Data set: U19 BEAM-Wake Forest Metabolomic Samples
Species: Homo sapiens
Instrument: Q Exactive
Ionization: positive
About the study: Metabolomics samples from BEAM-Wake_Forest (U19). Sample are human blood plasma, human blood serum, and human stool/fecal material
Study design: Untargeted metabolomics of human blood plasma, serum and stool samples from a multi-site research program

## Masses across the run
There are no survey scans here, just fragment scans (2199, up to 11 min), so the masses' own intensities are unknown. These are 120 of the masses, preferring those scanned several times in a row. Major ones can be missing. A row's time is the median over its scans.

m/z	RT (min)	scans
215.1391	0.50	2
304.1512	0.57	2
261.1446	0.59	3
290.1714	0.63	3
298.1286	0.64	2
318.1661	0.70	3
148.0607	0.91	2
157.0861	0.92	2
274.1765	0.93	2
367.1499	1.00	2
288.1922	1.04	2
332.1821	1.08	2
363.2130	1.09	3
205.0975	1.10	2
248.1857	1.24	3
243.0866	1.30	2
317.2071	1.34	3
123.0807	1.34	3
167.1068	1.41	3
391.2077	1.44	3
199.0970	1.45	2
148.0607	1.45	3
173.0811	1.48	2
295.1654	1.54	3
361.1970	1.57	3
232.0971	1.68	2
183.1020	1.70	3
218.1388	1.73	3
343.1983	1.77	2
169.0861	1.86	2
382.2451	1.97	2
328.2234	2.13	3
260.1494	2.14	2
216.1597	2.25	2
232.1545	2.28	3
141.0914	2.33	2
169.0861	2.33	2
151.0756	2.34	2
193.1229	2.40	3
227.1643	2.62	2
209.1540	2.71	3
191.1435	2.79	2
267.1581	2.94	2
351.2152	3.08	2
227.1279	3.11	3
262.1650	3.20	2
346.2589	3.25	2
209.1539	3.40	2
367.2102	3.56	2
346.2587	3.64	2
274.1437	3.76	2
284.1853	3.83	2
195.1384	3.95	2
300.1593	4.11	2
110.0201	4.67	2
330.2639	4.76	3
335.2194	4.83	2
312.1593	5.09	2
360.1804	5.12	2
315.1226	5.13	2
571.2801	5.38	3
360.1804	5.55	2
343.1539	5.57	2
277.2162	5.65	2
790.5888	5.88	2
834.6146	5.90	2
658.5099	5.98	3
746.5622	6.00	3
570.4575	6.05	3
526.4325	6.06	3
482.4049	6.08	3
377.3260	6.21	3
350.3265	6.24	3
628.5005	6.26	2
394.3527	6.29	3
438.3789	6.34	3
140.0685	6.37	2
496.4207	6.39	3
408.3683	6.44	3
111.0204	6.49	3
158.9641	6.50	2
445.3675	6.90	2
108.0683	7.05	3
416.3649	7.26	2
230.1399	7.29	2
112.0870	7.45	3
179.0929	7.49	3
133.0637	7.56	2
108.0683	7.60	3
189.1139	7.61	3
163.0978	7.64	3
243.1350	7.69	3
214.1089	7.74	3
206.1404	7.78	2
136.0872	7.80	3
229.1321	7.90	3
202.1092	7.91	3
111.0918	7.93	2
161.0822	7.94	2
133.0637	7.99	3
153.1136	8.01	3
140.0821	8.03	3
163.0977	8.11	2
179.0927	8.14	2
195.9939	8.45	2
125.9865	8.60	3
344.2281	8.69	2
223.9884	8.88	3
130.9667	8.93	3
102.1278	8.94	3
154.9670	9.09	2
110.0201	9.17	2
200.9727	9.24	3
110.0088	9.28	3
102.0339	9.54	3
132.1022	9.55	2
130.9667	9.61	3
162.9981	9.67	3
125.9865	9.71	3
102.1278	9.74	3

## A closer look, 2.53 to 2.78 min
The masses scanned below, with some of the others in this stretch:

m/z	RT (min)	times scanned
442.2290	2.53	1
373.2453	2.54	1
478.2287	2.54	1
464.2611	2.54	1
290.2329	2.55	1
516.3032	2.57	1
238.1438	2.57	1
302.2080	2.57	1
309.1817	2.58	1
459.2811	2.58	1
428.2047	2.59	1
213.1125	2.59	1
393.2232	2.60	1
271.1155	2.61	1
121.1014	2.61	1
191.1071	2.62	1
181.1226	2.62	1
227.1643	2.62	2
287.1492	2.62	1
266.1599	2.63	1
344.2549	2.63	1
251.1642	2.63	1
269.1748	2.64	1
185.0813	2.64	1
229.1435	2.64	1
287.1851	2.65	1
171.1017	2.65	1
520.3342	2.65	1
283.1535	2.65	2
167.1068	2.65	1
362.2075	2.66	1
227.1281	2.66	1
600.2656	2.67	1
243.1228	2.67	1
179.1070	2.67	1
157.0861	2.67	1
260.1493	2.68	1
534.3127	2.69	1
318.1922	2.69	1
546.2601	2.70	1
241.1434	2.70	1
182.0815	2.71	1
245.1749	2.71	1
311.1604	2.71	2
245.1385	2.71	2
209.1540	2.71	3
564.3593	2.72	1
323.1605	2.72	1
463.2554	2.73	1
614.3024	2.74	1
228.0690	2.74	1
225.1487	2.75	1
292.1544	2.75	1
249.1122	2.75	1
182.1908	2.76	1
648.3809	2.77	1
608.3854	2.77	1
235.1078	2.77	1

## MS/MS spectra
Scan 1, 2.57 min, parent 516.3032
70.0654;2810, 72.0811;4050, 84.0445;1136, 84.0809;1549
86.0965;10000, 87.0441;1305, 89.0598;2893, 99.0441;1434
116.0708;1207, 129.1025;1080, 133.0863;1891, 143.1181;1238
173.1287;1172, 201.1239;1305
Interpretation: Candidate ion formulas, none certain: C23H42N5O8+ 0.21. Fragments with one fitting formula: 173.1287 C8H17N2O2+, 143.1181 C7H15N2O+, 133.0863 C6H13O3+, 129.1025 C6H13N2O+, 116.0708 C5H10NO2+, 99.0441 C5H7O2+, 89.0598 C4H9O2+, 87.0441 C4H7O2+, 86.0965 C5H12N+, 84.0809 C5H10N+, 84.0445 C4H6NO+, 72.0811 C4H10N+, 70.0654 C4H8N+. Commonly read as 133.0863 (polyethylene glycol unit), 89.0598 (polyethylene glycol unit), 86.0965 (leucine or isoleucine immonium), though other structures fit.

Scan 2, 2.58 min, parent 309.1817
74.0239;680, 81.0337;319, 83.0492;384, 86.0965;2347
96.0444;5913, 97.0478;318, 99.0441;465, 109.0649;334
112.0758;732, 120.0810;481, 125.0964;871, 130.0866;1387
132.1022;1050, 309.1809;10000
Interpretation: Ion formula probably C16H25N2O4+. A better scan would help confirm this.
Peak formulas, by exact mass: 309.1809 C16H25N2O4+ (precursor); 132.1022 C6H14NO2+; 130.0866 C6H12NO2+; 125.0964 C8H13O+; 120.0810 C8H10N+; 112.0758 C6H10NO+; 109.0649 C7H9O+; 99.0441 C5H7O2+; 96.0444 C5H6NO+; 86.0965 C5H12N+; 83.0492 C5H7O+; 81.0337 C5H5O+; 74.0239 C2H4NO2+

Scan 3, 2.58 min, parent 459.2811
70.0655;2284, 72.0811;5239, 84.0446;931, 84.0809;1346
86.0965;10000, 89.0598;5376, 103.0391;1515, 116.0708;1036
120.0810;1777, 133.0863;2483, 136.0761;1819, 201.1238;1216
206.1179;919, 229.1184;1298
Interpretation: Likely formula C21H38N4O7 ([M+H]+, ion C21H39N4O7+).
Candidates for C21H38N4O7 [M+H]+, with the chance of each: CC(C)CC(NC(=O)C(NC(=O)C(N)CCC(=O)O)C(C)C)C(=O)NC(C(=O)O)C(C)C (in silico): 16%; something else: 84%
Peak formulas, by exact mass: 229.1184 C10H17N2O4+; 206.1179 C12H16NO2+; 201.1238 C9H17N2O3+; 136.0761 C8H10NO+; 133.0863 C6H13O3+; 120.0810 C8H10N+; 116.0708 C5H10NO2+; 103.0391 C4H7O3+; 89.0598 C4H9O2+; 86.0965 C5H12N+; 84.0809 C5H10N+; 84.0446 C4H6NO+; 72.0811 C4H10N+; 70.0655 C4H8N+

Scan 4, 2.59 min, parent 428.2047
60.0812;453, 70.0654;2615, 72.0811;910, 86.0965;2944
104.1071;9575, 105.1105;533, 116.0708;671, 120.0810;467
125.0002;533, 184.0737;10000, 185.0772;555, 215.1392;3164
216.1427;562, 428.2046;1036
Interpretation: Probably LPC 9:1;O2, C17H34NO9P, as [M+H]+.
Peak formulas, by exact mass: 428.2046 C17H35NO9P+ (precursor); 184.0737 C5H15NO4P+; 125.0002 C2H6O4P+; 120.0810 C8H10N+; 116.0708 C5H10NO2+; 104.1071 C5H14NO+; 86.0965 C5H12N+; 72.0811 C4H10N+; 70.0654 C4H8N+; 60.0812 C3H10N+

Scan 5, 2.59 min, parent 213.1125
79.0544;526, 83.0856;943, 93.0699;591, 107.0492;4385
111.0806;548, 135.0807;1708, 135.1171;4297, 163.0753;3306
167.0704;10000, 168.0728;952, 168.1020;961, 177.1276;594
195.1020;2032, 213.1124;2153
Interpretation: The ion is C11H17O4+.
Peak formulas, by exact mass: 213.1124 C11H17O4+ (precursor); 195.1020 C11H15O3+; 167.0704 C9H11O3+; 163.0753 C10H11O2+; 135.1171 C10H15+; 135.0807 C9H11O+; 111.0806 C7H11O+; 107.0492 C7H7O+; 93.0699 C7H9+; 83.0856 C6H11+; 79.0544 C6H7+

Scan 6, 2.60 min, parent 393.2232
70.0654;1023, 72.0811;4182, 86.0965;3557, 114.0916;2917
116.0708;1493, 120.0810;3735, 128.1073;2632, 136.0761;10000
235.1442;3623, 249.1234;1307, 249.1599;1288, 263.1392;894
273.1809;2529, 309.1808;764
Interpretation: Likely formula C17H32N2O8 ([M+H]+, ion C17H33N2O8+). A better scan would help confirm this.
Peak formulas, by exact mass: 309.1808 C16H25N2O4+; 273.1809 C13H25N2O4+; 263.1392 C14H19N2O3+; 249.1599 C14H21N2O2+; 136.0761 C8H10NO+; 128.1073 C7H14NO+; 120.0810 C8H10N+; 116.0708 C5H10NO2+; 114.0916 C6H12NO+; 86.0965 C5H12N+; 72.0811 C4H10N+; 70.0654 C4H8N+

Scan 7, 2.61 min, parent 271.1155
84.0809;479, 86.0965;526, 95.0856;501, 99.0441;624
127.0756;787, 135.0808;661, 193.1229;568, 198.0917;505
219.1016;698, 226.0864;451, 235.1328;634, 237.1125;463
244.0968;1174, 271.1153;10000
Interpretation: Fragments with one fitting formula: 135.0808 C9H11O+, 127.0756 C7H11O2+, 99.0441 C5H7O2+, 95.0856 C7H11+, 86.0965 C5H12N+, 84.0809 C5H10N+. Commonly read as 86.0965 (leucine or isoleucine immonium), 84.0809 (lysine or pipecolate immonium), though other structures fit.

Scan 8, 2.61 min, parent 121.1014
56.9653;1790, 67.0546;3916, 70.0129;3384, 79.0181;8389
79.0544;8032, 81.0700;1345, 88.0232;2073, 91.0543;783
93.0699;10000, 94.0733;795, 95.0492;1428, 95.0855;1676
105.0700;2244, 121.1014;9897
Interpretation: The ion is C9H13+.
Peak formulas, by exact mass: 121.1014 C9H13+ (precursor); 105.0700 C8H9+; 95.0855 C7H11+; 93.0699 C7H9+; 91.0543 C7H7+; 81.0700 C6H9+; 79.0544 C6H7+; 67.0546 C5H7+

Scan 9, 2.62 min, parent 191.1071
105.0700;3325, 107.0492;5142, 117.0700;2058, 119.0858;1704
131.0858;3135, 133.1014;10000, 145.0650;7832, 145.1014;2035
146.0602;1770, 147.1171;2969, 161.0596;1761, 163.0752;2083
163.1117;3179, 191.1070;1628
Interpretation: The ion is C12H15O2+.
Peak formulas, by exact mass: 191.1070 C12H15O2+ (precursor); 163.1117 C11H15O+; 163.0752 C10H11O2+; 161.0596 C10H9O2+; 147.1171 C11H15+; 145.1014 C11H13+; 145.0650 C10H9O+; 133.1014 C10H13+; 131.0858 C10H11+; 119.0858 C9H11+; 117.0700 C9H9+; 107.0492 C7H7O+; 105.0700 C8H9+

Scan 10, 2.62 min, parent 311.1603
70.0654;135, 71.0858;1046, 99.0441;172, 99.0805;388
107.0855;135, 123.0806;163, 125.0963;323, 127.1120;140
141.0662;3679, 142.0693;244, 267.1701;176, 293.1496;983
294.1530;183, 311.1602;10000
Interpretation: Ion formula probably C15H23N2O5+. The call may need more than this one scan.
Peak formulas, by exact mass: 311.1602 C15H23N2O5+ (precursor); 293.1496 C15H21N2O4+; 267.1701 C14H23N2O3+; 141.0662 C6H9N2O2+; 125.0963 C8H13O+; 123.0806 C8H11O+; 99.0805 C6H11O+; 99.0441 C5H7O2+; 71.0858 C5H11+

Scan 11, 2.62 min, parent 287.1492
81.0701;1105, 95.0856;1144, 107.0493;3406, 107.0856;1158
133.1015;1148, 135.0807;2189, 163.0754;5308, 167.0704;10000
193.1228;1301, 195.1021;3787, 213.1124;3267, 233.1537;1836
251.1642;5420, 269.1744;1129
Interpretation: Likely formula C14H22O6 ([M+H]+, ion C14H23O6+). A better scan would help confirm this.
Candidates for C14H22O6 [M+H]+, with the chance of each: COc1cc(CCCO)cc(OC)c1OC(CO)CO: 11%; something else: 89%
Peak formulas, by exact mass: 213.1124 C11H17O4+; 195.1021 C11H15O3+; 193.1228 C12H17O2+; 167.0704 C9H11O3+; 135.0807 C9H11O+; 133.1015 C10H13+; 107.0856 C8H11+; 107.0493 C7H7O+; 95.0856 C7H11+; 81.0701 C6H9+

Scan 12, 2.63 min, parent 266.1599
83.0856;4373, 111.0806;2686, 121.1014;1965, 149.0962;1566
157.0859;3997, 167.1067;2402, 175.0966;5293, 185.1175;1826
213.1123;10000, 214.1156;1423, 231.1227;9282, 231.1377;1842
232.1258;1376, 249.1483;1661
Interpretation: A weak lead: MG 8:1;O2, C11H20O6, [M+NH4]+.
Peak formulas, by exact mass: 231.1227 C11H19O5+; 213.1123 C11H17O4+; 185.1175 C10H17O3+; 175.0966 C8H15O4+; 167.1067 C10H15O2+; 157.0859 C8H13O3+; 149.0962 C10H13O+; 121.1014 C9H13+; 111.0806 C7H11O+; 83.0856 C6H11+

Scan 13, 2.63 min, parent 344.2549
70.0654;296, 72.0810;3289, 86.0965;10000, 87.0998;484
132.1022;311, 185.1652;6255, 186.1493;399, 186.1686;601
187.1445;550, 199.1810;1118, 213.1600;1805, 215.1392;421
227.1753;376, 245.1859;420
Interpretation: Likely formula C17H33N3O4 ([M+H]+, ion C17H34N3O4+).
Candidates for C17H33N3O4 [M+H]+, with the chance of each: Val-Ile-Ile, CCC(C)C(NC(=O)C(NC(=O)C(N)C(C)C)C(C)CC)C(=O)O: 6%; Val-Ile-Leu, CCC(C)C(NC(=O)C(N)C(C)C)C(=O)NC(CC(C)C)C(=O)O: 4%; Val-Leu-Ile, CCC(C)C(NC(=O)C(CC(C)C)NC(=O)C(N)C(C)C)C(=O)O: 3%; something else: 87%
Peak formulas, by exact mass: 245.1859 C12H25N2O3+; 215.1392 C10H19N2O3+; 213.1600 C11H21N2O2+; 199.1810 C11H23N2O+; 187.1445 C9H19N2O2+; 185.1652 C10H21N2O+; 86.0965 C5H12N+; 72.0810 C4H10N+

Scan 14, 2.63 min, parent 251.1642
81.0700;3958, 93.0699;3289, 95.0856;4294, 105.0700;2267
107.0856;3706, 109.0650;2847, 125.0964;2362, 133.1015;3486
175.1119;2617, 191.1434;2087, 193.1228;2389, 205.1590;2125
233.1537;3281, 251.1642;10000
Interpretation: The ion is C15H23O3+.
Peak formulas, by exact mass: 251.1642 C15H23O3+ (precursor); 233.1537 C15H21O2+; 205.1590 C14H21O+; 193.1228 C12H17O2+; 191.1434 C13H19O+; 175.1119 C12H15O+; 133.1015 C10H13+; 125.0964 C8H13O+; 109.0650 C7H9O+; 107.0856 C8H11+; 105.0700 C8H9+; 95.0856 C7H11+; 93.0699 C7H9+; 81.0700 C6H9+

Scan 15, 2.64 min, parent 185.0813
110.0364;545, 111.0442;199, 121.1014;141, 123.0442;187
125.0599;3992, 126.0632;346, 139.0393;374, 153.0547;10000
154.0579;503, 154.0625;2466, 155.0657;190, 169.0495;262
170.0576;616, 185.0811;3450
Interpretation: Likely formula C9H12O4 ([M+H]+, ion C9H13O4+).
Candidates for C9H12O4 [M+H]+, with the chance of each: 3,4,5-Trimethoxyphenol, COc1cc(O)cc(OC)c1OC: 28%; 2,4,5-trimethoxyphenol, COc1cc(OC)c(OC)cc1O: 14%; 2,4,6-Trimethoxyphenol, COc1cc(OC)c(O)c(OC)c1: 3%; something else: 55%
Peak formulas, by exact mass: 185.0811 C9H13O4+ (precursor); 154.0625 C8H10O3+•; 153.0547 C8H9O3+; 125.0599 C7H9O2+

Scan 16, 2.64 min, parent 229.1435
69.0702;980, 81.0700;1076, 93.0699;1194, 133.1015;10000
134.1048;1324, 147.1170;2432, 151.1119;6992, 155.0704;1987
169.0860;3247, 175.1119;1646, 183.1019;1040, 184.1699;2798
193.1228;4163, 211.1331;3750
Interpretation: Likely formula C12H20O4 ([M+H]+, ion C12H21O4+).
Candidates for C12H20O4 [M+H]+, with the chance of each: 11-hydroxy-9,10-dihydrojasmonic acid, CC(O)CCCC1C(=O)CCC1CC(=O)O: 9%; 12-hydroxy-9,10-dihydrojasmonic acid, O=C(O)CC1CCC(=O)C1CCCCCO: 6%; CCC(O)CCC1C(=O)CCC1CC(=O)O (in silico): 3%; something else: 82%
Peak formulas, by exact mass: 211.1331 C12H19O3+; 193.1228 C12H17O2+; 183.1019 C10H15O3+; 175.1119 C12H15O+; 169.0860 C9H13O3+; 155.0704 C8H11O3+; 151.1119 C10H15O+; 147.1170 C11H15+; 133.1015 C10H13+; 93.0699 C7H9+; 81.0700 C6H9+; 69.0702 C5H9+

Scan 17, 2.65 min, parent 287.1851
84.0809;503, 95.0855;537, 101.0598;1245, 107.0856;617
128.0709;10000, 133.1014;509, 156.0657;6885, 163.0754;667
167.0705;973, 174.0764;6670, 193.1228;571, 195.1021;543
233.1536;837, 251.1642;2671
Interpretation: Ion formula probably C15H27O5+. This ion alone may not settle the call. Some main peaks are unassigned, so the spectrum may be mixed.

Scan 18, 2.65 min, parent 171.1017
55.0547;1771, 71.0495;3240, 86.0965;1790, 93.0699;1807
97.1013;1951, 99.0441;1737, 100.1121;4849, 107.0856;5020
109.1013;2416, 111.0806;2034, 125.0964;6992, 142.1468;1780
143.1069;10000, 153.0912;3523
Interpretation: Precursor loses H2O to 153.0912, CO to 143.1069, CH2O2 to 125.0964, CH2O2 + H2O to 107.0856. Fragments with one fitting formula: 153.0912 C9H13O2+, 143.1069 C8H15O2+, 125.0964 C8H13O+, 111.0806 C7H11O+, 109.1013 C8H13+, 107.0856 C8H11+, 99.0441 C5H7O2+, 97.1013 C7H13+, 93.0699 C7H9+, 71.0495 C4H7O+, 55.0547 C4H7+.

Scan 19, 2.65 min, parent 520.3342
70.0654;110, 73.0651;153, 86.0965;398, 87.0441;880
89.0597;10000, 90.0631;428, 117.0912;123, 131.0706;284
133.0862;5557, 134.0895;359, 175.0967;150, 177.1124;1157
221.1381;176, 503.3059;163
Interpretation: Putatively undecaethylene glycol (C22H46O12, [M+NH4]+): OCCOCCOCCOCCOCCOCCOCCOCCOCCOCCOCCO.
Peak formulas, by exact mass: 503.3059 C22H47O12+; 221.1381 C10H21O5+ (*CCOCCOCCOCCOCCO); 177.1124 C8H17O4+ (*CCOCCOCCOCCO); 175.0967 C8H15O4+; 133.0862 C6H13O3+ (*CCOCCOCCO); 131.0706 C6H11O3+; 89.0597 C4H9O2+ (*CCOCCO); 87.0441 C4H7O2+; 73.0651 C4H9O+

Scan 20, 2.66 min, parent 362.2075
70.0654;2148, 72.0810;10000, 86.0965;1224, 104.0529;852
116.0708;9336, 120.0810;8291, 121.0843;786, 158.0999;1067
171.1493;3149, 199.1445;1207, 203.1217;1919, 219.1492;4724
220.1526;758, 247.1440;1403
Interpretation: [M+H]+ of C19H27N3O4; a weak lead is Val-Phe-Pro, CC(C)C(N)C(=O)NC(Cc1ccccc1)C(=O)N1CCCC1C(=O)O or something close to it.
Peak formulas, by exact mass: 247.1440 C14H19N2O2+; 219.1492 C13H19N2O+; 199.1445 C10H19N2O2+; 171.1493 C9H19N2O+; 120.0810 C8H10N+; 116.0708 C5H10NO2+; 86.0965 C5H12N+; 72.0810 C4H10N+; 70.0654 C4H8N+

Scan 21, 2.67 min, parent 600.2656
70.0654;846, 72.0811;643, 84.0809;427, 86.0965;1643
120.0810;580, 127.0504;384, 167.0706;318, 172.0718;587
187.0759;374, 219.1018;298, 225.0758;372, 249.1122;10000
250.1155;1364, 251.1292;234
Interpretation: The ion is C28H42NO13+.
Peak formulas, by exact mass: 249.1122 C14H17O4+

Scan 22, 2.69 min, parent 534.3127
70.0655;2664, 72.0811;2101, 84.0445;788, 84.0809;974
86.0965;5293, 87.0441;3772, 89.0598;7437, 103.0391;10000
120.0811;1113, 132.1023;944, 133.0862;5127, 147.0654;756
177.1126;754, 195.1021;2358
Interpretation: Ion formula probably C22H48NO13+.
Peak formulas, by exact mass: 195.1021 C11H15O3+; 177.1126 C8H17O4+; 147.0654 C6H11O4+; 133.0862 C6H13O3+; 103.0391 C4H7O3+; 89.0598 C4H9O2+; 87.0441 C4H7O2+

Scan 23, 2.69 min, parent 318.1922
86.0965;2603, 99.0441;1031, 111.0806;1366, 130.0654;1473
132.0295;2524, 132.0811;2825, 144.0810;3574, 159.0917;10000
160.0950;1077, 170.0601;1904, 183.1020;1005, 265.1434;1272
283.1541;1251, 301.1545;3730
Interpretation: Candidate ion formulas, none certain: C16H24N5O2+ 0.15. Fragments with one fitting formula: 159.0917 C10H11N2+, 111.0806 C7H11O+, 99.0441 C5H7O2+, 86.0965 C5H12N+. Commonly read as 159.0917 (tryptophan immonium), 86.0965 (leucine or isoleucine immonium), though other structures fit.

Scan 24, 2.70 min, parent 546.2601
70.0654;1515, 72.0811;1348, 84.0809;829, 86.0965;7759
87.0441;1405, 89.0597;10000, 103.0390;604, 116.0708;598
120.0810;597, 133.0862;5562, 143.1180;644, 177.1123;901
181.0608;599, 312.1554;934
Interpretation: Ion formula probably C23H40N5O8S+. The call may need more than this one scan.
Peak formulas, by exact mass: 312.1554 C14H22N3O5+; 181.0608 C8H9N2O3+; 177.1123 C8H17O4+; 143.1180 C7H15N2O+; 133.0862 C6H13O3+; 120.0810 C8H10N+; 116.0708 C5H10NO2+; 103.0390 C4H7O3+; 89.0597 C4H9O2+; 87.0441 C4H7O2+; 86.0965 C5H12N+; 84.0809 C5H10N+; 72.0811 C4H10N+; 70.0654 C4H8N+

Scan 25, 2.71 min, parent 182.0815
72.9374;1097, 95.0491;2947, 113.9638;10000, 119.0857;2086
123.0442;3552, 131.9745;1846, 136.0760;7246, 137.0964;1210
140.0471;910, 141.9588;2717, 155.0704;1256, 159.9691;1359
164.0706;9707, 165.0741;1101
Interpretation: Likely formula C9H11NO3 ([M+H]+, ion C9H12NO3+).
Peak formulas, by exact mass: 164.0706 C9H10NO2+; 155.0704 C8H11O3+; 136.0760 C8H10NO+; 123.0442 C7H7O2+; 95.0491 C6H7O+

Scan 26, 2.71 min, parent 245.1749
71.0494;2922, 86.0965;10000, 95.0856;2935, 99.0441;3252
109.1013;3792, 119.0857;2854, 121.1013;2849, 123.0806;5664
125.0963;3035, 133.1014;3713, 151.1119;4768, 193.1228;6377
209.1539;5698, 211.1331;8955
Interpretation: Precursor loses 2 H2O to 209.1539. Fragments with one fitting formula: 125.0963 C8H13O+, 109.1013 C8H13+, 99.0441 C5H7O2+, 95.0856 C7H11+, 86.0965 C5H12N+, 71.0494 C4H7O+. Commonly read as 86.0965 (leucine or isoleucine immonium), though other structures fit.

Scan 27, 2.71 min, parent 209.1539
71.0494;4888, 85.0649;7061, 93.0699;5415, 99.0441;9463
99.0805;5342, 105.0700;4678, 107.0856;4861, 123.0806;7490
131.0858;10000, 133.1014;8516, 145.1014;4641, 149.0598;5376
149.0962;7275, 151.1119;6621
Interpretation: Likely formula C13H20O2 ([M+H]+, ion C13H21O2+).
Peak formulas, by exact mass: 151.1119 C10H15O+; 149.0962 C10H13O+; 145.1014 C11H13+; 133.1014 C10H13+; 131.0858 C10H11+; 123.0806 C8H11O+; 107.0856 C8H11+; 105.0700 C8H9+; 99.0805 C6H11O+; 99.0441 C5H7O2+; 93.0699 C7H9+; 85.0649 C5H9O+; 71.0494 C4H7O+

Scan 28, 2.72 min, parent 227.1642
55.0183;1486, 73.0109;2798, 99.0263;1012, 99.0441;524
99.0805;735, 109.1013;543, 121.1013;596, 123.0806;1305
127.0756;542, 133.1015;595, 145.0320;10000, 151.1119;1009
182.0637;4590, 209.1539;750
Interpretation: Likely formula C13H22O3 ([M+H]+, ion C13H23O3+). Some main peaks are unassigned, so the spectrum may be mixed.

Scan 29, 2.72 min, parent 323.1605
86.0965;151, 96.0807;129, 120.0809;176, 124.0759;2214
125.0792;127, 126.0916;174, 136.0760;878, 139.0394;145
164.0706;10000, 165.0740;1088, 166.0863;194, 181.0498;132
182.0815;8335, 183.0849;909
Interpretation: Ion formula probably C16H23N2O5+.
Peak formulas, by exact mass: 182.0815 C9H12NO3+; 164.0706 C9H10NO2+; 136.0760 C8H10NO+; 124.0759 C7H10NO+

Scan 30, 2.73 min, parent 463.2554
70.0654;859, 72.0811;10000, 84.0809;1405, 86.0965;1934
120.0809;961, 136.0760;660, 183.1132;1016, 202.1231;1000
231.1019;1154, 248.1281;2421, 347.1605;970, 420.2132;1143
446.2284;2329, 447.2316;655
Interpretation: Likely formula C23H34N4O6 ([M+H]+, ion C23H35N4O6+).
Peak formulas, by exact mass: 446.2284 C23H32N3O6+; 420.2132 C21H30N3O6+; 347.1605 C18H23N2O5+; 248.1281 C14H18NO3+; 231.1019 C14H15O3+; 202.1231 C13H16NO+; 183.1132 C9H15N2O2+; 136.0760 C8H10NO+; 120.0809 C8H10N+; 86.0965 C5H12N+; 84.0809 C5H10N+; 72.0811 C4H10N+; 70.0654 C4H8N+

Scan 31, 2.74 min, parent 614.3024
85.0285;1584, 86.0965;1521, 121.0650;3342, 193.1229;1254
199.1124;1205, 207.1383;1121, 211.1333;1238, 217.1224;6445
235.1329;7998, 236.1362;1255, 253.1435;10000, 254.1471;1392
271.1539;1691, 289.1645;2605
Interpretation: Likely formula C26H44O15 ([M+NH4]+, ion C26H48NO15+).
Peak formulas, by exact mass: 289.1645 C14H25O6+; 271.1539 C14H23O5+; 253.1435 C14H21O4+; 235.1329 C14H19O3+; 217.1224 C14H17O2+; 211.1333 C12H19O3+; 207.1383 C13H19O2+; 199.1124 C14H15O+; 193.1229 C12H17O2+; 121.0650 C8H9O+; 85.0285 C4H5O2+

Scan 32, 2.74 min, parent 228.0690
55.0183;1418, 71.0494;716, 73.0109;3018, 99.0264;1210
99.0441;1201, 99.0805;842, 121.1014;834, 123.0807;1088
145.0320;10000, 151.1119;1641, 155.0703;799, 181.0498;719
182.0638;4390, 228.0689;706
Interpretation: Ion formula probably C10H14NO3S+.
Candidates for C10H13NO3S [M+H]+, with the chance of each: C=CCSCC(NC(=O)C#CC)C(=O)O (in silico): 11%; something else: 89%
Peak formulas, by exact mass: 228.0689 C10H14NO3S+ (precursor); 182.0638 C9H12NOS+; 155.0703 C8H11O3+; 145.0320 C6H9O2S+; 123.0807 C8H11O+; 121.1014 C9H13+; 99.0805 C6H11O+; 99.0441 C5H7O2+; 99.0264 C5H7S+; 73.0109 C3H5S+; 71.0494 C4H7O+; 55.0183 C3H3O+

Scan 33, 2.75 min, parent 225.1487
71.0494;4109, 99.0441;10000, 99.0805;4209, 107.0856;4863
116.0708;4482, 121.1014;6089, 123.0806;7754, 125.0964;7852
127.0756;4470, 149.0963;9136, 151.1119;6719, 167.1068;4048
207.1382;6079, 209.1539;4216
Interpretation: Likely formula C13H20O3 ([M+H]+, ion C13H21O3+).
Peak formulas, by exact mass: 207.1382 C13H19O2+; 167.1068 C10H15O2+; 151.1119 C10H15O+; 149.0963 C10H13O+; 127.0756 C7H11O2+; 125.0964 C8H13O+; 123.0806 C8H11O+; 121.1014 C9H13+; 107.0856 C8H11+; 99.0805 C6H11O+; 99.0441 C5H7O2+; 71.0494 C4H7O+

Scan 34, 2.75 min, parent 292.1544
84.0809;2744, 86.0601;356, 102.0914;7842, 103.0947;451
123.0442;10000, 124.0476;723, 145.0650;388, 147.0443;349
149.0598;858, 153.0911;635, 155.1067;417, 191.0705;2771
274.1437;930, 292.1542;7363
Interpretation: The ion is C16H22NO4+.
Peak formulas, by exact mass: 292.1542 C16H22NO4+ (precursor); 274.1437 C16H20NO3+; 191.0705 C11H11O3+; 155.1067 C9H15O2+; 153.0911 C9H13O2+; 149.0598 C9H9O2+; 123.0442 C7H7O2+; 102.0914 C5H12NO+; 84.0809 C5H10N+

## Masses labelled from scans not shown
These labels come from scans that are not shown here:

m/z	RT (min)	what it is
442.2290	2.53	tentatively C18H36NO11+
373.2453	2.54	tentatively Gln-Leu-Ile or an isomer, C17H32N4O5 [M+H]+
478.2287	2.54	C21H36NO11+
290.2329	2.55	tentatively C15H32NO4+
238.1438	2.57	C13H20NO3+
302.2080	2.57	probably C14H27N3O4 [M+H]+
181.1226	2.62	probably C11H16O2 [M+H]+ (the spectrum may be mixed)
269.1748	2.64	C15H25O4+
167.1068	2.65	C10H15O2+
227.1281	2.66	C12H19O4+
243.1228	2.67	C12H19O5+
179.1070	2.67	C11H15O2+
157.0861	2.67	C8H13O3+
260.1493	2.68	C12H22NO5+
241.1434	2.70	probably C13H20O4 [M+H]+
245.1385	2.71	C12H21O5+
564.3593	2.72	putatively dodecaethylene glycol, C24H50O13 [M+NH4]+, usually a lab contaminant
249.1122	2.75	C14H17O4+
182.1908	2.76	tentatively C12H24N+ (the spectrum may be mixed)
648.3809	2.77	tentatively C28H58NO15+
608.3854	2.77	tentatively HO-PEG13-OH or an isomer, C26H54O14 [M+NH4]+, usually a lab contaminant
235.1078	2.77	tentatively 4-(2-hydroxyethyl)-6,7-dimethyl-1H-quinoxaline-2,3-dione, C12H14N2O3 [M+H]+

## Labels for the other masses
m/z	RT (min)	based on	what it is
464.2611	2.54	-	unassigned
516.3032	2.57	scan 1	unassigned
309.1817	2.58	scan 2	tentatively C16H25N2O4+
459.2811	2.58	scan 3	probably C21H38N4O7 [M+H]+
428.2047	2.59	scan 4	likely LPC 9:1;O2, C17H34NO9P [M+H]+
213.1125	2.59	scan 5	C11H17O4+
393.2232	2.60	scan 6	probably C17H32N2O8 [M+H]+
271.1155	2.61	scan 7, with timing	probably [M+Na]+ of the molecule that gives 266.1599 (tentatively MG 8:1;O2)
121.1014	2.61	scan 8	C9H13+
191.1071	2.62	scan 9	C12H15O2+
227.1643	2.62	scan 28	probably C13H22O3 [M+H]+ (the spectrum may be mixed)
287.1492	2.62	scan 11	probably C14H22O6 [M+H]+
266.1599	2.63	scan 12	tentatively MG 8:1;O2, C11H20O6 [M+NH4]+
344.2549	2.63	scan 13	probably C17H33N3O4 [M+H]+
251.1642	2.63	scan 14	C15H23O3+
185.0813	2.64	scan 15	probably C9H12O4 [M+H]+
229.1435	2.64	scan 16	probably C12H20O4 [M+H]+
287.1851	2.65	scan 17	tentatively C15H27O5+ (the spectrum may be mixed)
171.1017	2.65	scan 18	unassigned
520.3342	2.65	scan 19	putatively undecaethylene glycol, C22H46O12 [M+NH4]+, usually a lab contaminant
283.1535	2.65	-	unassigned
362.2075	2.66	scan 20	tentatively Val-Phe-Pro or an isomer, C19H27N3O4 [M+H]+
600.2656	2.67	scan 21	C28H42NO13+
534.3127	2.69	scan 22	tentatively C22H48NO13+
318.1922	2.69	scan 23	unassigned
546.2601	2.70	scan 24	tentatively C23H40N5O8S+
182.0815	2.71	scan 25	probably C9H11NO3 [M+H]+
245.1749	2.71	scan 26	unassigned
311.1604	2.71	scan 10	tentatively C15H23N2O5+
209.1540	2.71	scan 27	probably C13H20O2 [M+H]+
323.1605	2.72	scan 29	tentatively C16H23N2O5+
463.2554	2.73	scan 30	probably C23H34N4O6 [M+H]+
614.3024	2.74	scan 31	probably C26H44O15 [M+NH4]+
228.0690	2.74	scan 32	tentatively C10H14NO3S+
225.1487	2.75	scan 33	probably C13H20O3 [M+H]+
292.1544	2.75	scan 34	C16H22NO4+

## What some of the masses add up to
- At 2.63 min, 2 masses probably come from one molecule, tentatively MG 8:1;O2 (C11H20O6): 266.1599 [M+NH4]+ and 271.1155 [M+Na]+.